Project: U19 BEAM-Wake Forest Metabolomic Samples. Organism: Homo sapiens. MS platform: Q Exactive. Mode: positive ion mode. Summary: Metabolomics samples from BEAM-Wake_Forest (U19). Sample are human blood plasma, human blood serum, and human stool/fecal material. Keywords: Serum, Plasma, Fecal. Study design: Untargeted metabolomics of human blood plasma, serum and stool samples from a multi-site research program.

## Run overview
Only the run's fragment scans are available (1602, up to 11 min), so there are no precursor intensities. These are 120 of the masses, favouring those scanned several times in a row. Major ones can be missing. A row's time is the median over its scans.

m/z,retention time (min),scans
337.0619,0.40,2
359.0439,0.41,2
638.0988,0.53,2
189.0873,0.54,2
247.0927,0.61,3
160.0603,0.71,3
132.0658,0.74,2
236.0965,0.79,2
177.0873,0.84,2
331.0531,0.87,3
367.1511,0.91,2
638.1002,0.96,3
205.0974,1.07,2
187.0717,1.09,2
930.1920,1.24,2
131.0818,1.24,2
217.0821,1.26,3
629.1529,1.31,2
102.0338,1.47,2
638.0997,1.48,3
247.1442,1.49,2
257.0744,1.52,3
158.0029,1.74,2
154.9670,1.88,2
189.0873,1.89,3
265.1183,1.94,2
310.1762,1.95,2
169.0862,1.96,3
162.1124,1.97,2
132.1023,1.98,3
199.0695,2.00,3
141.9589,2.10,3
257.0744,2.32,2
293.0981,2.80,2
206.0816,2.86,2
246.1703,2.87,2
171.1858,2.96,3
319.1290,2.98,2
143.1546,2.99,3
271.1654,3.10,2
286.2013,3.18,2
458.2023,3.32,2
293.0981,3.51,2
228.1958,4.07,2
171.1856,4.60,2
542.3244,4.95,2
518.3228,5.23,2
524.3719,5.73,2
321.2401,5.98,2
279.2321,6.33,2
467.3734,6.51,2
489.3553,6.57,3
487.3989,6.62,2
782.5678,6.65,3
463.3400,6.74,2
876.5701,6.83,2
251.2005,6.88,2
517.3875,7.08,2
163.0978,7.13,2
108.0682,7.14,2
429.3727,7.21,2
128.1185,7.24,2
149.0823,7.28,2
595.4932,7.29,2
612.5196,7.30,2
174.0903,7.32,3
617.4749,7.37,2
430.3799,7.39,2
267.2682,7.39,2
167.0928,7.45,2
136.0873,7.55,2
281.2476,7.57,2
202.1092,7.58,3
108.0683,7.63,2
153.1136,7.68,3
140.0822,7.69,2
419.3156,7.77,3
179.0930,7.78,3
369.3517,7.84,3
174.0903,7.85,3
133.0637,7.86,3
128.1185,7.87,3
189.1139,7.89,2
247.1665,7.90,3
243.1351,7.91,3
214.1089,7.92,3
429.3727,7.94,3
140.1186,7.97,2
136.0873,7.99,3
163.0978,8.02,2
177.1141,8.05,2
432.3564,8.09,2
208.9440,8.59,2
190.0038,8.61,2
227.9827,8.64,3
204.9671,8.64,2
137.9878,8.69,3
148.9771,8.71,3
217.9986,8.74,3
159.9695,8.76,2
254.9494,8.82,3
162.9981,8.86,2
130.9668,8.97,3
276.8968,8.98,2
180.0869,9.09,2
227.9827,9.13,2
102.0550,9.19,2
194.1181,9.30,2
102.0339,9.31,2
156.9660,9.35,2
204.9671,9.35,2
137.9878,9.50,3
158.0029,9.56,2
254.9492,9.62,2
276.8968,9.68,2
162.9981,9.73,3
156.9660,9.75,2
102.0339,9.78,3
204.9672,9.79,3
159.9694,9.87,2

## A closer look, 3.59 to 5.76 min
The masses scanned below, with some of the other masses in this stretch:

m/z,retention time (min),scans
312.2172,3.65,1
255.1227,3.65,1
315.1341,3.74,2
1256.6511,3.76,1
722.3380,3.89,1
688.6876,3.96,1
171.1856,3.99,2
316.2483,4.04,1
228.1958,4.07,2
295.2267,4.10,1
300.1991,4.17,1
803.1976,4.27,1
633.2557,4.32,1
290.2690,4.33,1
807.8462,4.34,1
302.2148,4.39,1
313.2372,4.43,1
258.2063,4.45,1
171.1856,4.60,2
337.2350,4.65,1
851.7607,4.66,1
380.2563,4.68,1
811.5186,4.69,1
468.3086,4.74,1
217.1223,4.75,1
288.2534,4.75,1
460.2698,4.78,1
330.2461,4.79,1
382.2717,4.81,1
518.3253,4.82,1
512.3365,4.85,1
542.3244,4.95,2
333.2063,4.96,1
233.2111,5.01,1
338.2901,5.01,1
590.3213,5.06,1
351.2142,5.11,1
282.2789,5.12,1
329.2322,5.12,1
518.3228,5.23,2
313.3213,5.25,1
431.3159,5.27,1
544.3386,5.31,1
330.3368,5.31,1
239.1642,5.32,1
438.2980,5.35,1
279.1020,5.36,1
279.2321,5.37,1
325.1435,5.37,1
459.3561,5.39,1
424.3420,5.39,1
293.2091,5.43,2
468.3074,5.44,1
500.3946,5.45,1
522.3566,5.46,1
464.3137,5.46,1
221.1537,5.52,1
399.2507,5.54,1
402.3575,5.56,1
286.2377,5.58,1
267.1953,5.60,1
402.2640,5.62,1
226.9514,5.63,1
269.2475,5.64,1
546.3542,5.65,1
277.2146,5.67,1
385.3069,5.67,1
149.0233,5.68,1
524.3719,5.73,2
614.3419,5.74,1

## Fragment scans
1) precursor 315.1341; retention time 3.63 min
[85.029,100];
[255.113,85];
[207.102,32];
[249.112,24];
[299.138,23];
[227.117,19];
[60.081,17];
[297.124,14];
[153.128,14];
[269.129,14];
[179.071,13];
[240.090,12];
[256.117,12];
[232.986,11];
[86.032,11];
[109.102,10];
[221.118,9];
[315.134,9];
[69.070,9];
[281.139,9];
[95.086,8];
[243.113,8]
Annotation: C17H19N2O4+; most likely C17H18N2O4 as [M+H]+. No structure assigned. (p = 0.71).
Chance of each structure for C17H18N2O4 [M+H]+: DMCM, CCc1c(C(=O)OC)ncc2[nH]c3cc(OC)c(OC)cc3c12 (0.09); CC(=O)OC1CCn2c3c(c(C)c21)C(=O)C(N1CC1)=C(C)C3=O (0.04); other (0.87)
Peak formulas, by exact mass: m/z 315.134 C17H19N2O4+ precursor; m/z 297.124 C17H17N2O3+ (loss of H2O); m/z 269.129 C16H17N2O2+ (loss of CH2O2); m/z 255.113 C15H15N2O2+ (loss of C2H4O2); m/z 249.112 C14H17O4+ (loss of C3H2N2); m/z 243.113 C14H15N2O2+ (loss of C3H4O2); m/z 240.090 C14H12N2O2+•; m/z 227.117 C14H15N2O+ (loss of C3H4O3); m/z 221.118 C13H17O3+ (loss of C4H2N2O); m/z 207.102 C12H15O3+; m/z 179.071 C10H11O3+; m/z 109.102 C8H13+; m/z 95.086 C7H11+; m/z 85.029 C4H5O2+; m/z 69.070 C5H9+; m/z 60.081 C3H10N+

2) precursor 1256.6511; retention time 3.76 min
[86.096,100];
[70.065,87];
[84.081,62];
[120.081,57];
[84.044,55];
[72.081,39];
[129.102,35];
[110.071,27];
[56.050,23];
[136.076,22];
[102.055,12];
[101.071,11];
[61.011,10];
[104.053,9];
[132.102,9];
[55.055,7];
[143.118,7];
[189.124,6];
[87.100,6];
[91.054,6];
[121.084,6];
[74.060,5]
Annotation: By mass alone: 143.118 C7H15N2O+, 136.076 C8H10NO+, 132.102 C6H14NO2+, 129.102 C6H13N2O+, 120.081 C8H10N+, 110.071 C5H8N3+, 102.055 C4H8NO2+, 101.071 C4H9N2O+, 91.054 C7H7+, 86.096 C5H12N+, 84.081 C5H10N+, 84.044 C4H6NO+, 74.060 C3H8NO+, 72.081 C4H10N+, 70.065 C4H8N+, 56.050 C3H6N+, 55.055 C4H7+. No formula scored well. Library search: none.

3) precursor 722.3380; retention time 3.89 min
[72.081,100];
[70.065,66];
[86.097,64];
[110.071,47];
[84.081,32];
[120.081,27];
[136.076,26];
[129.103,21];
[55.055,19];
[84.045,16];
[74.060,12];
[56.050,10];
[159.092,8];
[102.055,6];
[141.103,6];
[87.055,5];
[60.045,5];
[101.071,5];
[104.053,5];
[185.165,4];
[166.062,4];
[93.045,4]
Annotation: By mass alone: 159.092 C10H11N2+, 141.103 C7H13N2O+, 136.076 C8H10NO+, 129.103 C6H13N2O+, 120.081 C8H10N+, 110.071 C5H8N3+, 102.055 C4H8NO2+, 87.055 C3H7N2O+, 86.097 C5H12N+, 84.081 C5H10N+, 84.045 C4H6NO+, 74.060 C3H8NO+, 72.081 C4H10N+, 70.065 C4H8N+, 60.045 C2H6NO+, 56.050 C3H6N+, 55.055 C4H7+. No formula scored well. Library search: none.

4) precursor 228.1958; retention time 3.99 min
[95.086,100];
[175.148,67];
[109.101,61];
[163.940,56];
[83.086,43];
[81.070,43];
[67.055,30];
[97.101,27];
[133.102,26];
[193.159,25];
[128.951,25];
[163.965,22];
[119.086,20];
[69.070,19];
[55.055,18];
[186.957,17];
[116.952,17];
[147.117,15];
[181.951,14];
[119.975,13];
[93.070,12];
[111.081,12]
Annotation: The ion is C13H26NO2+. (p = 1.00).
Peak formulas, by exact mass: m/z 193.159 C13H21O+ (loss of H2O + NH3); m/z 175.148 C13H19+ (loss of 2 H2O + NH3); m/z 147.117 C11H15+; m/z 133.102 C10H13+; m/z 119.086 C9H11+; m/z 111.081 C7H11O+; m/z 109.101 C8H13+; m/z 97.101 C7H13+; m/z 95.086 C7H11+; m/z 93.070 C7H9+; m/z 83.086 C6H11+; m/z 81.070 C6H9+; m/z 69.070 C5H9+; m/z 67.055 C5H7+; m/z 55.055 C4H7+

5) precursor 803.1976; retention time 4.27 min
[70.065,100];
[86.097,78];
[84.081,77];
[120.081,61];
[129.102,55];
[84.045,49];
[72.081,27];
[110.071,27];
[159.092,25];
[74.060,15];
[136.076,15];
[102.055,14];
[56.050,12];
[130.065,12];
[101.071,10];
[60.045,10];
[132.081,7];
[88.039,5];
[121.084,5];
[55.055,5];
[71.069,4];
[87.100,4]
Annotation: By mass alone: 159.092 C10H11N2+, 136.076 C8H10NO+, 132.081 C9H10N+, 130.065 C9H8N+, 129.102 C6H13N2O+, 120.081 C8H10N+, 110.071 C5H8N3+, 102.055 C4H8NO2+, 101.071 C4H9N2O+, 88.039 C3H6NO2+, 86.097 C5H12N+, 84.081 C5H10N+, 84.045 C4H6NO+, 74.060 C3H8NO+, 72.081 C4H10N+, 70.065 C4H8N+, 60.045 C2H6NO+, 56.050 C3H6N+. No formula scored well. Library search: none.

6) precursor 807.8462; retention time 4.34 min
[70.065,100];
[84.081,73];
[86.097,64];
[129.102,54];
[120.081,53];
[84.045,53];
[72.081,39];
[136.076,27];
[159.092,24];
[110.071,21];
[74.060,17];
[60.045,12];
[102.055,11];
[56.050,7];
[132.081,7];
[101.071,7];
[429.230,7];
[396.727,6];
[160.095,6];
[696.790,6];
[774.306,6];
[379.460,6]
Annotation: By mass alone: 159.092 C10H11N2+, 136.076 C8H10NO+, 129.102 C6H13N2O+, 120.081 C8H10N+, 110.071 C5H8N3+, 102.055 C4H8NO2+, 101.071 C4H9N2O+, 86.097 C5H12N+, 84.081 C5H10N+, 84.045 C4H6NO+, 74.060 C3H8NO+, 72.081 C4H10N+, 70.065 C4H8N+, 60.045 C2H6NO+, 56.050 C3H6N+. No formula scored well. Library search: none.

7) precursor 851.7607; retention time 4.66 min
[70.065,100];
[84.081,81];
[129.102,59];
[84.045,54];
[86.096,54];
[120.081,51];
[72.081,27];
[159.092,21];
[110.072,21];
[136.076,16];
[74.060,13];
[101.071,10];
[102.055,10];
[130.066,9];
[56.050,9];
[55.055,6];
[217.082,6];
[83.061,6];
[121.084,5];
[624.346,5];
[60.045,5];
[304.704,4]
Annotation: By mass alone: 159.092 C10H11N2+, 136.076 C8H10NO+, 130.066 C9H8N+, 129.102 C6H13N2O+, 120.081 C8H10N+, 110.072 C5H8N3+, 102.055 C4H8NO2+, 101.071 C4H9N2O+, 86.096 C5H12N+, 84.081 C5H10N+, 84.045 C4H6NO+, 83.061 C4H7N2+, 74.060 C3H8NO+, 72.081 C4H10N+, 70.065 C4H8N+, 60.045 C2H6NO+, 56.050 C3H6N+, 55.055 C4H7+. No formula scored well. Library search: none.

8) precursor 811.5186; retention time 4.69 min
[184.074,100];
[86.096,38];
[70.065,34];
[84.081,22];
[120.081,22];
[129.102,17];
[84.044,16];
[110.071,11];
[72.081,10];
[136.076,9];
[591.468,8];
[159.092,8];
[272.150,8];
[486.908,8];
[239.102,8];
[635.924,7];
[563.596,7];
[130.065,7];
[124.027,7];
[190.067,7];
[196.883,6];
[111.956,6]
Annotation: By mass alone: 159.092 C10H11N2+, 136.076 C8H10NO+, 130.065 C9H8N+, 129.102 C6H13N2O+, 120.081 C8H10N+, 110.071 C5H8N3+, 86.096 C5H12N+, 84.081 C5H10N+, 84.044 C4H6NO+, 72.081 C4H10N+, 70.065 C4H8N+. No formula scored well. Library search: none.

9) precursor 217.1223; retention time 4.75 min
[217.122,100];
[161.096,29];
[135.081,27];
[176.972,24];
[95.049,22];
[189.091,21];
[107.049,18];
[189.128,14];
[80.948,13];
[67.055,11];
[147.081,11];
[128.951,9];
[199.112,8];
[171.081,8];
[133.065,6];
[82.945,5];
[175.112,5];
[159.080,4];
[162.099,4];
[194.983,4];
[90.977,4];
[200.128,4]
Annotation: The ion is C14H17O2+. (p = 0.98).
Peak formulas, by exact mass: m/z 217.122 C14H17O2+ precursor; m/z 199.112 C14H15O+ (loss of H2O); m/z 189.128 C13H17O+ (loss of CO); m/z 189.091 C12H13O2+ (loss of C2H4); m/z 175.112 C12H15O+ (loss of C2H2O); m/z 171.081 C12H11O+ (loss of C2H6O); m/z 161.096 C11H13O+ (loss of C3H4O); m/z 159.080 C11H11O+ (loss of C3H6O); m/z 147.081 C10H11O+ (loss of C4H6O); m/z 135.081 C9H11O+ (loss of C5H6O); m/z 133.065 C9H9O+ (loss of C5H8O); m/z 107.049 C7H7O+; m/z 95.049 C6H7O+; m/z 67.055 C5H7+

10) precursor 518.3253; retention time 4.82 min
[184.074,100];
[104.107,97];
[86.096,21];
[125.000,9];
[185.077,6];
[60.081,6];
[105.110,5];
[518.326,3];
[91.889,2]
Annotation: Level 3: LPC 18:3 | C26H48NO7P | [M+H]+.
Peak formulas, by exact mass: m/z 518.326 C26H49NO7P+ precursor; m/z 184.074 C5H15NO4P+; m/z 125.000 C2H6O4P+; m/z 104.107 C5H14NO+; m/z 86.096 C5H12N+; m/z 60.081 C3H10N+

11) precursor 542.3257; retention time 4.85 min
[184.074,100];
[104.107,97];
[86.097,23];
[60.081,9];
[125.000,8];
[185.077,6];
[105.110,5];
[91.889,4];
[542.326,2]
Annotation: LPC 20:5, C28H48NO7P, [M+H]+; lysophosphatidylcholine by its class-specific fragments.
Peak formulas, by exact mass: m/z 542.326 C28H49NO7P+ precursor; m/z 184.074 C5H15NO4P+; m/z 125.000 C2H6O4P+; m/z 104.107 C5H14NO+; m/z 86.097 C5H12N+; m/z 60.081 C3H10N+

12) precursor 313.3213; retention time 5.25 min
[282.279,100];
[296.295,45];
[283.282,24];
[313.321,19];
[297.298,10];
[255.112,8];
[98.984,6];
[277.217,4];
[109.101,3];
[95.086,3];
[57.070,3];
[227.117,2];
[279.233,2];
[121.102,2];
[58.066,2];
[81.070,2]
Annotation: C19H41N2O+; most likely C19H40N2O as [M+H]+. No structure assigned. (p = 0.98).
Peak formulas, by exact mass: m/z 313.321 C19H41N2O+ precursor; m/z 296.295 C19H38NO+ (loss of NH3); m/z 282.279 C18H36NO+ (loss of CH5N)

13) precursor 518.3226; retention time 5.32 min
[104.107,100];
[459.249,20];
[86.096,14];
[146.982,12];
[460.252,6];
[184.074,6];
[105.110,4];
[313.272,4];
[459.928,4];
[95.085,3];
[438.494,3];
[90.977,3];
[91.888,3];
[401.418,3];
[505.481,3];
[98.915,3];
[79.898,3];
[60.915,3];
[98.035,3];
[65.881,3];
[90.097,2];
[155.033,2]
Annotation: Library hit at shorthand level: LPC 16:0 | C24H50NO7P | [M+Na]+. Branching and the place of the chain on the backbone are not determined. Class: lysophosphatidylcholine.
Peak formulas, by exact mass: m/z 459.249 C21H41NaO7P+ (loss of C3H9N); m/z 146.982 C2H5NaO4P+; m/z 104.107 C5H14NO+; m/z 95.085 C7H11+; m/z 86.096 C5H12N+

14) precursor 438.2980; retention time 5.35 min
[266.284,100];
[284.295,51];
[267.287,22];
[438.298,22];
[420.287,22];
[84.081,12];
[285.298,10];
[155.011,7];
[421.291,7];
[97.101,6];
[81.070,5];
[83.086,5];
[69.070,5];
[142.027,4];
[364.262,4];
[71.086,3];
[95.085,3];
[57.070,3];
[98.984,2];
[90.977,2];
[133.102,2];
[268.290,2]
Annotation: Level 3: C21H44NO6P | [M+H]+ | LPE O-16:1 or isomer. Belongs to ether lysophosphatidylethanolamine.
Peak formulas, by exact mass: m/z 438.298 C21H45NO6P+ precursor; m/z 420.287 C21H43NO5P+ (loss of H2O); m/z 364.262 C18H39NO4P+ (loss of C3H6O2); m/z 284.295 C18H38NO+; m/z 266.284 C18H36N+; m/z 155.011 C3H8O5P+; m/z 142.027 C2H9NO4P+; m/z 98.984 H4O4P+; m/z 97.101 C7H13+; m/z 95.085 C7H11+; m/z 84.081 C5H10N+; m/z 83.086 C6H11+; m/z 81.070 C6H9+

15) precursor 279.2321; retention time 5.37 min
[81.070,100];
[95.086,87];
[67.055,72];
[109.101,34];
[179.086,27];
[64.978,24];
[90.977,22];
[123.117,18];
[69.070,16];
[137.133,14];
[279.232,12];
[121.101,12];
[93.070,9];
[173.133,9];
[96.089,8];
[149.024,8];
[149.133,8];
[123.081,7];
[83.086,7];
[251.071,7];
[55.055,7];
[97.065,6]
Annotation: The ion is C18H31O2+. (p = 1.00). Class: Fatty Acyls.
Peak formulas, by exact mass: m/z 279.232 C18H31O2+ precursor; m/z 149.133 C11H17+; m/z 137.133 C10H17+; m/z 123.117 C9H15+; m/z 123.081 C8H11O+; m/z 121.101 C9H13+; m/z 109.101 C8H13+; m/z 97.065 C6H9O+; m/z 95.086 C7H11+; m/z 93.070 C7H9+; m/z 83.086 C6H11+; m/z 81.070 C6H9+; m/z 69.070 C5H9+; m/z 67.055 C5H7+; m/z 55.055 C4H7+

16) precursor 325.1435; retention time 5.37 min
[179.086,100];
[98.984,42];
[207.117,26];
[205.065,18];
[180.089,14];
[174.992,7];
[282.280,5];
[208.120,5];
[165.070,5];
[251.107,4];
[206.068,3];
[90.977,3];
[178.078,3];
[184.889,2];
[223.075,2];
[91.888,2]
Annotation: C20H21O4+; most likely C20H20O4 as [M+H]+. No structure assigned. (p = 0.93).
Peak formulas, by exact mass: m/z 251.107 C17H15O2+ (loss of C3H6O2); m/z 207.117 C16H15+; m/z 205.065 C15H9O+; m/z 179.086 C14H11+; m/z 165.070 C13H9+

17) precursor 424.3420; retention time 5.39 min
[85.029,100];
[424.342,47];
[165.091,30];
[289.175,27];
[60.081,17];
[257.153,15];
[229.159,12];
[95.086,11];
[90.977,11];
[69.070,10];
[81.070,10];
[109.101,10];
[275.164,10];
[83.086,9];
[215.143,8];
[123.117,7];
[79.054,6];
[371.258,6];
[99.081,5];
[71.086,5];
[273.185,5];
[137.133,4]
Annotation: The ion is C25H46NO4+. (p = 0.98). Class: Fatty Acyls.
Peak formulas, by exact mass: m/z 424.342 C25H46NO4+ precursor; m/z 229.159 C16H21O+; m/z 215.143 C15H19O+; m/z 165.091 C10H13O2+; m/z 137.133 C10H17+; m/z 123.117 C9H15+; m/z 109.101 C8H13+; m/z 99.081 C6H11O+; m/z 95.086 C7H11+; m/z 85.029 C4H5O2+; m/z 83.086 C6H11+; m/z 81.070 C6H9+; m/z 79.054 C6H7+; m/z 71.086 C5H11+; m/z 69.070 C5H9+; m/z 60.081 C3H10N+

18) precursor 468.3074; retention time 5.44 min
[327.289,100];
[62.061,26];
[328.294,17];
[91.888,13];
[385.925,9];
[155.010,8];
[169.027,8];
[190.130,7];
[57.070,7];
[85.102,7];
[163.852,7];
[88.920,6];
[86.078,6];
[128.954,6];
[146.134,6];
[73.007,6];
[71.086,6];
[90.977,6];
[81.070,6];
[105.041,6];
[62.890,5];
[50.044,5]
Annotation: lysophosphatidylethanolamine; LPE 17:0; C22H46NO7P; [M+H]+.
Peak formulas, by exact mass: m/z 327.289 C20H39O3+; m/z 155.010 C3H8O5P+; m/z 85.102 C6H13+; m/z 81.070 C6H9+; m/z 71.086 C5H11+; m/z 62.061 C2H8NO+; m/z 57.070 C4H9+

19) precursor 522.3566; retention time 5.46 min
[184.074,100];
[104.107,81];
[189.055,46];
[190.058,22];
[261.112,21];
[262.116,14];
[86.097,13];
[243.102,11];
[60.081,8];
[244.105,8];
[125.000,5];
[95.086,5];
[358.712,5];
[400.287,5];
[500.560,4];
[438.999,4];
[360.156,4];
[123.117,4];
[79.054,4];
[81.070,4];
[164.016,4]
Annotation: LPC 18:1, C26H52NO7P, [M+H]+; lysophosphatidylcholine by its class-specific fragments. The chain is known only by its carbons and double bonds.
Peak formulas, by exact mass: m/z 261.112 C15H17O4+; m/z 243.102 C15H15O3+; m/z 189.055 C11H9O3+; m/z 184.074 C5H15NO4P+; m/z 125.000 C2H6O4P+; m/z 104.107 C5H14NO+; m/z 95.086 C7H11+; m/z 86.097 C5H12N+; m/z 60.081 C3H10N+

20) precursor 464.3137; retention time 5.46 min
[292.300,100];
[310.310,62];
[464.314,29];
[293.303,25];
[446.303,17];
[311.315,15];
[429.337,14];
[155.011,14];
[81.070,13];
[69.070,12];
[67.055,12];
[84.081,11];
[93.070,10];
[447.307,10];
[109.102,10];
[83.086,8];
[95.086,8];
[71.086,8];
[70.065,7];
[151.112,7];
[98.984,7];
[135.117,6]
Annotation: C23H46NO6P, [M+H]+: LPE O-18:2 or an isomer (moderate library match). Double-bond position and branching are not determined. Class: ether lysophosphatidylethanolamine.
Peak formulas, by exact mass: m/z 464.314 C23H47NO6P+ precursor; m/z 310.310 C20H40NO+; m/z 292.300 C20H38N+; m/z 155.011 C3H8O5P+; m/z 135.117 C10H15+; m/z 109.102 C8H13+; m/z 98.984 H4O4P+; m/z 95.086 C7H11+; m/z 93.070 C7H9+; m/z 84.081 C5H10N+; m/z 83.086 C6H11+; m/z 81.070 C6H9+; m/z 71.086 C5H11+; m/z 70.065 C4H8N+

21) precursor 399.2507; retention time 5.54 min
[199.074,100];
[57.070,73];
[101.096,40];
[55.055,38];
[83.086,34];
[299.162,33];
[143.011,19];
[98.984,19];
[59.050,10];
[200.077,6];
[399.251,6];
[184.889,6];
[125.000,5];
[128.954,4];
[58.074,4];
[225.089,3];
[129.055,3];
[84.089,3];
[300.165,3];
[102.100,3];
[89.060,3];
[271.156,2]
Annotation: Best structure, with high confidence: Tri(butoxyethyl)phosphate, CCCCOCCOP(=O)(OCCOCCCC)OCCOCCCC (C18H39O7P, [M+H]+). (p = 0.96). Class: Organic phosphoric acids and derivatives.
Chance of each structure for C18H39O7P [M+H]+: Tri(butoxyethyl)phosphate, CCCCOCCOP(=O)(OCCOCCCC)OCCOCCCC (0.96); other (0.04)
Peak formulas, by exact mass: m/z 399.251 C18H40O7P+ precursor; m/z 299.162 C12H28O6P+ (*OP(=O)(OCCOCCCC)OCCOCCCC); m/z 199.074 C6H16O5P+; m/z 143.011 C2H8O5P+; m/z 125.000 C2H6O4P+; m/z 101.096 C6H13O+ (*CCOCCCC); m/z 98.984 H4O4P+; m/z 83.086 C6H11+; m/z 59.050 C3H7O+; m/z 57.070 C4H9+ (*CCCC); m/z 55.055 C4H7+

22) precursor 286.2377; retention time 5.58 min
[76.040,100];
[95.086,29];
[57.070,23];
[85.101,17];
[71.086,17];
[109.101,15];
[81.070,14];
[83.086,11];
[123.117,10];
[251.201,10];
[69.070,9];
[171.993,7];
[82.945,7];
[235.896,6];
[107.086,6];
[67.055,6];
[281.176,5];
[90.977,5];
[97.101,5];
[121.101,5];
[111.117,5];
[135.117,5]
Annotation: The ion is C16H32NO3+. (p = 1.00). Class: Carboxylic acids and derivatives.
Peak formulas, by exact mass: m/z 251.201 C16H27O2+ (loss of H2O + NH3); m/z 135.117 C10H15+; m/z 123.117 C9H15+; m/z 121.101 C9H13+; m/z 111.117 C8H15+; m/z 109.101 C8H13+; m/z 107.086 C8H11+; m/z 97.101 C7H13+; m/z 95.086 C7H11+; m/z 85.101 C6H13+; m/z 83.086 C6H11+; m/z 81.070 C6H9+; m/z 76.040 C2H6NO2+; m/z 71.086 C5H11+; m/z 69.070 C5H9+; m/z 67.055 C5H7+; m/z 57.070 C4H9+

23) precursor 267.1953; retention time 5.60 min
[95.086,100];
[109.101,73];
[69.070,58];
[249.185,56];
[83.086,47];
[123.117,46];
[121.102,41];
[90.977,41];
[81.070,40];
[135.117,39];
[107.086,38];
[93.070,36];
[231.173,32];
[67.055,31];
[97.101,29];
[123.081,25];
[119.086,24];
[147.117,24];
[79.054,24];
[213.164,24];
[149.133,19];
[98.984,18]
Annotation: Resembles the [M+H]+ spectrum of FA 18:2;O (m/z 297.2424); the precursor differs by -C2H6. Ion C16H27O3+, neutral C16H26O3. Treat the relationship as a lead only.
Peak formulas, by exact mass: m/z 249.185 C16H25O2+ (loss of H2O); m/z 213.164 C16H21+ (loss of 3 H2O); m/z 149.133 C11H17+; m/z 147.117 C11H15+; m/z 135.117 C10H15+; m/z 123.117 C9H15+; m/z 123.081 C8H11O+; m/z 121.102 C9H13+; m/z 119.086 C9H11+; m/z 109.101 C8H13+; m/z 107.086 C8H11+; m/z 97.101 C7H13+; m/z 95.086 C7H11+; m/z 93.070 C7H9+; m/z 83.086 C6H11+; m/z 81.070 C6H9+; m/z 79.054 C6H7+; m/z 69.070 C5H9+; m/z 67.055 C5H7+

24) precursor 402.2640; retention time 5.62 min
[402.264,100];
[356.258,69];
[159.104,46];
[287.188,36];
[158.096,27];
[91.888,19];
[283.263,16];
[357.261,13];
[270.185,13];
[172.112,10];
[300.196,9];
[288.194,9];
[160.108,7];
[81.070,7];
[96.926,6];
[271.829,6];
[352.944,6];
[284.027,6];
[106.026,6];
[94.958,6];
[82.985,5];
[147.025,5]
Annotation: C24H36NO4+; most likely C24H35NO4 as [M+H]+. No structure assigned. (p = 0.93).
Peak formulas, by exact mass: m/z 402.264 C24H36NO4+ precursor; m/z 356.258 C23H34NO2+ (loss of CH2O2); m/z 300.196 C19H26NO2+; m/z 287.188 C18H25NO2+•; m/z 270.185 C18H24NO+; m/z 172.112 C12H14N+; m/z 159.104 C11H13N+•; m/z 158.096 C11H12N+; m/z 81.070 C6H9+

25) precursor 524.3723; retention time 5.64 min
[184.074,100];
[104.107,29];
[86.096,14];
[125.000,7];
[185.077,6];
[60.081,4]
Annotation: lysophosphatidylcholine; LPC 18:0; C26H54NO7P; [M+H]+.
Peak formulas, by exact mass: m/z 184.074 C5H15NO4P+; m/z 125.000 C2H6O4P+; m/z 104.107 C5H14NO+; m/z 86.096 C5H12N+

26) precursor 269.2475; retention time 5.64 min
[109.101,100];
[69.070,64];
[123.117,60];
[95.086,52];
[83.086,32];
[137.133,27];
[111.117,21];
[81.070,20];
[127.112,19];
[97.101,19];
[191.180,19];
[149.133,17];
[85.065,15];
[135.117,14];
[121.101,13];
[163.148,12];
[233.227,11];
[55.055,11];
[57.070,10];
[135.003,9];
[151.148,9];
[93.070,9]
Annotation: C17H33O2+; most likely C17H32O2 as [M+H]+. No structure assigned. (p = 0.86).
Chance of each structure for C17H32O2 [M+H]+: CC(O)CC1C(C)(O)CCC2C(C)(C)CCCC21C (0.16); other (0.84)
Peak formulas, by exact mass: m/z 233.227 C17H29+ (loss of 2 H2O); m/z 191.180 C14H23+; m/z 151.148 C11H19+; m/z 137.133 C10H17+; m/z 135.117 C10H15+; m/z 127.112 C8H15O+; m/z 123.117 C9H15+; m/z 121.101 C9H13+; m/z 111.117 C8H15+; m/z 109.101 C8H13+; m/z 97.101 C7H13+; m/z 95.086 C7H11+; m/z 93.070 C7H9+; m/z 85.065 C5H9O+; m/z 83.086 C6H11+; m/z 81.070 C6H9+; m/z 69.070 C5H9+; m/z 57.070 C4H9+; m/z 55.055 C4H7+

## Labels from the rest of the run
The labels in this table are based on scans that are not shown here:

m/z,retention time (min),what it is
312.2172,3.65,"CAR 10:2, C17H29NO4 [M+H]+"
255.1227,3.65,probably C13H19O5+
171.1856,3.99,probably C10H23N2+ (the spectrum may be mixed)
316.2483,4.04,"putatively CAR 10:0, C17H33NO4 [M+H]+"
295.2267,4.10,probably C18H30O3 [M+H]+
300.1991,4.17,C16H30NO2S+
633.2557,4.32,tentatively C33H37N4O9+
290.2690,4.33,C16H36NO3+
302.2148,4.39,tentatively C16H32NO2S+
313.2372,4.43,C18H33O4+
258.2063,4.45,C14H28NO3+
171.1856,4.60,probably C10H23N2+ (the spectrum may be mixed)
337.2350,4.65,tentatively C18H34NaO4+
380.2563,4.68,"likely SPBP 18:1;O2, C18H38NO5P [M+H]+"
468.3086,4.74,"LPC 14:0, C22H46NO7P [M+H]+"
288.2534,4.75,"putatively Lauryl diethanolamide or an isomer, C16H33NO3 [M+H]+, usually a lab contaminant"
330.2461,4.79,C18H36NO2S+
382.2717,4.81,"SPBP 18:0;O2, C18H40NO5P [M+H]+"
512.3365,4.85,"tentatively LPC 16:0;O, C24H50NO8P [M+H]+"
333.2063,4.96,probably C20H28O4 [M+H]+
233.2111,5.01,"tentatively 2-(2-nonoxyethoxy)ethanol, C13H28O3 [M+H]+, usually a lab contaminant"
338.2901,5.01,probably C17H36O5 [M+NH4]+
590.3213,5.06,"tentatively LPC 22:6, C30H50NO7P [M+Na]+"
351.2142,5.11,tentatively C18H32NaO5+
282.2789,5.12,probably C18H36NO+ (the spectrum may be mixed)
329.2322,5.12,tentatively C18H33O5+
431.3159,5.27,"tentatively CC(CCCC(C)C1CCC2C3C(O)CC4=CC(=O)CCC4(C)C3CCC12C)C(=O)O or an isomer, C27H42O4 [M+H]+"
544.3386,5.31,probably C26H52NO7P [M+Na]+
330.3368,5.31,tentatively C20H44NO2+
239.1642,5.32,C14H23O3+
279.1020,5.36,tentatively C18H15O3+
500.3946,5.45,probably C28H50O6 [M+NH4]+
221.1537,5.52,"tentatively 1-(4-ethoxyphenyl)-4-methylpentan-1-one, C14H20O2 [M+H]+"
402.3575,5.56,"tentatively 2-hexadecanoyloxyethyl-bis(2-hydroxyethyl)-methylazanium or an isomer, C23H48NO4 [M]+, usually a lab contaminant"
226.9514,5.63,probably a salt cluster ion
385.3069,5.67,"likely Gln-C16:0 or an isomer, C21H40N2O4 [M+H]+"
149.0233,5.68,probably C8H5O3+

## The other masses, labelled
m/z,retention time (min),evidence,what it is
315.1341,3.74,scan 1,probably C17H18N2O4 [M+H]+
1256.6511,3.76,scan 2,unknown
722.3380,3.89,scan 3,unknown
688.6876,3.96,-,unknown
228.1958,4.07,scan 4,C13H26NO2+
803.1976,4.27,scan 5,unknown
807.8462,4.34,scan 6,unknown
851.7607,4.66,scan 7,unknown
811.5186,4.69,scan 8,unknown
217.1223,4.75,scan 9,C14H17O2+
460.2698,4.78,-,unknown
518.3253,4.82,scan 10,"LPC 18:3, C26H48NO7P [M+H]+"
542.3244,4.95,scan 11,"LPC 20:5, C28H48NO7P [M+H]+"
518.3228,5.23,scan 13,"putatively LPC 16:0, C24H50NO7P [M+Na]+"
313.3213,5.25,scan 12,probably C19H40N2O [M+H]+
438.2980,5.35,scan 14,"tentatively LPE O-16:1 or an isomer, C21H44NO6P [M+H]+"
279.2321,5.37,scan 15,C18H31O2+
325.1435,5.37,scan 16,probably C20H20O4 [M+H]+
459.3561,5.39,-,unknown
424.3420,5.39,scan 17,C25H46NO4+
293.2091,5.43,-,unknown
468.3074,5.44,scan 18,"LPE 17:0, C22H46NO7P [M+H]+"
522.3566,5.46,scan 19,"LPC 18:1, C26H52NO7P [M+H]+"
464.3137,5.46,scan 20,"tentatively LPE O-18:2 or an isomer, C23H46NO6P [M+H]+"
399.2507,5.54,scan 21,"Tri(butoxyethyl)phosphate, C18H39O7P [M+H]+, usually a lab contaminant"
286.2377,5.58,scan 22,C16H32NO3+
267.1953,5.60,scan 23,probably C16H26O3 [M+H]+
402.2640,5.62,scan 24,probably C24H35NO4 [M+H]+
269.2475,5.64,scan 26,probably C17H32O2 [M+H]+
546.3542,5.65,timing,probably [M+Na]+ of the molecule that gives 524.3719 (LPC 18:0)
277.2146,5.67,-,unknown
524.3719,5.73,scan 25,"LPC 18:0, C26H54NO7P [M+H]+"
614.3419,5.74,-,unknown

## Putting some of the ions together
- At 5.73 min, 2 masses probably come from one molecule, LPC 18:0 (C26H54NO7P): 524.3719 [M+H]+ and 546.3542 [M+Na]+.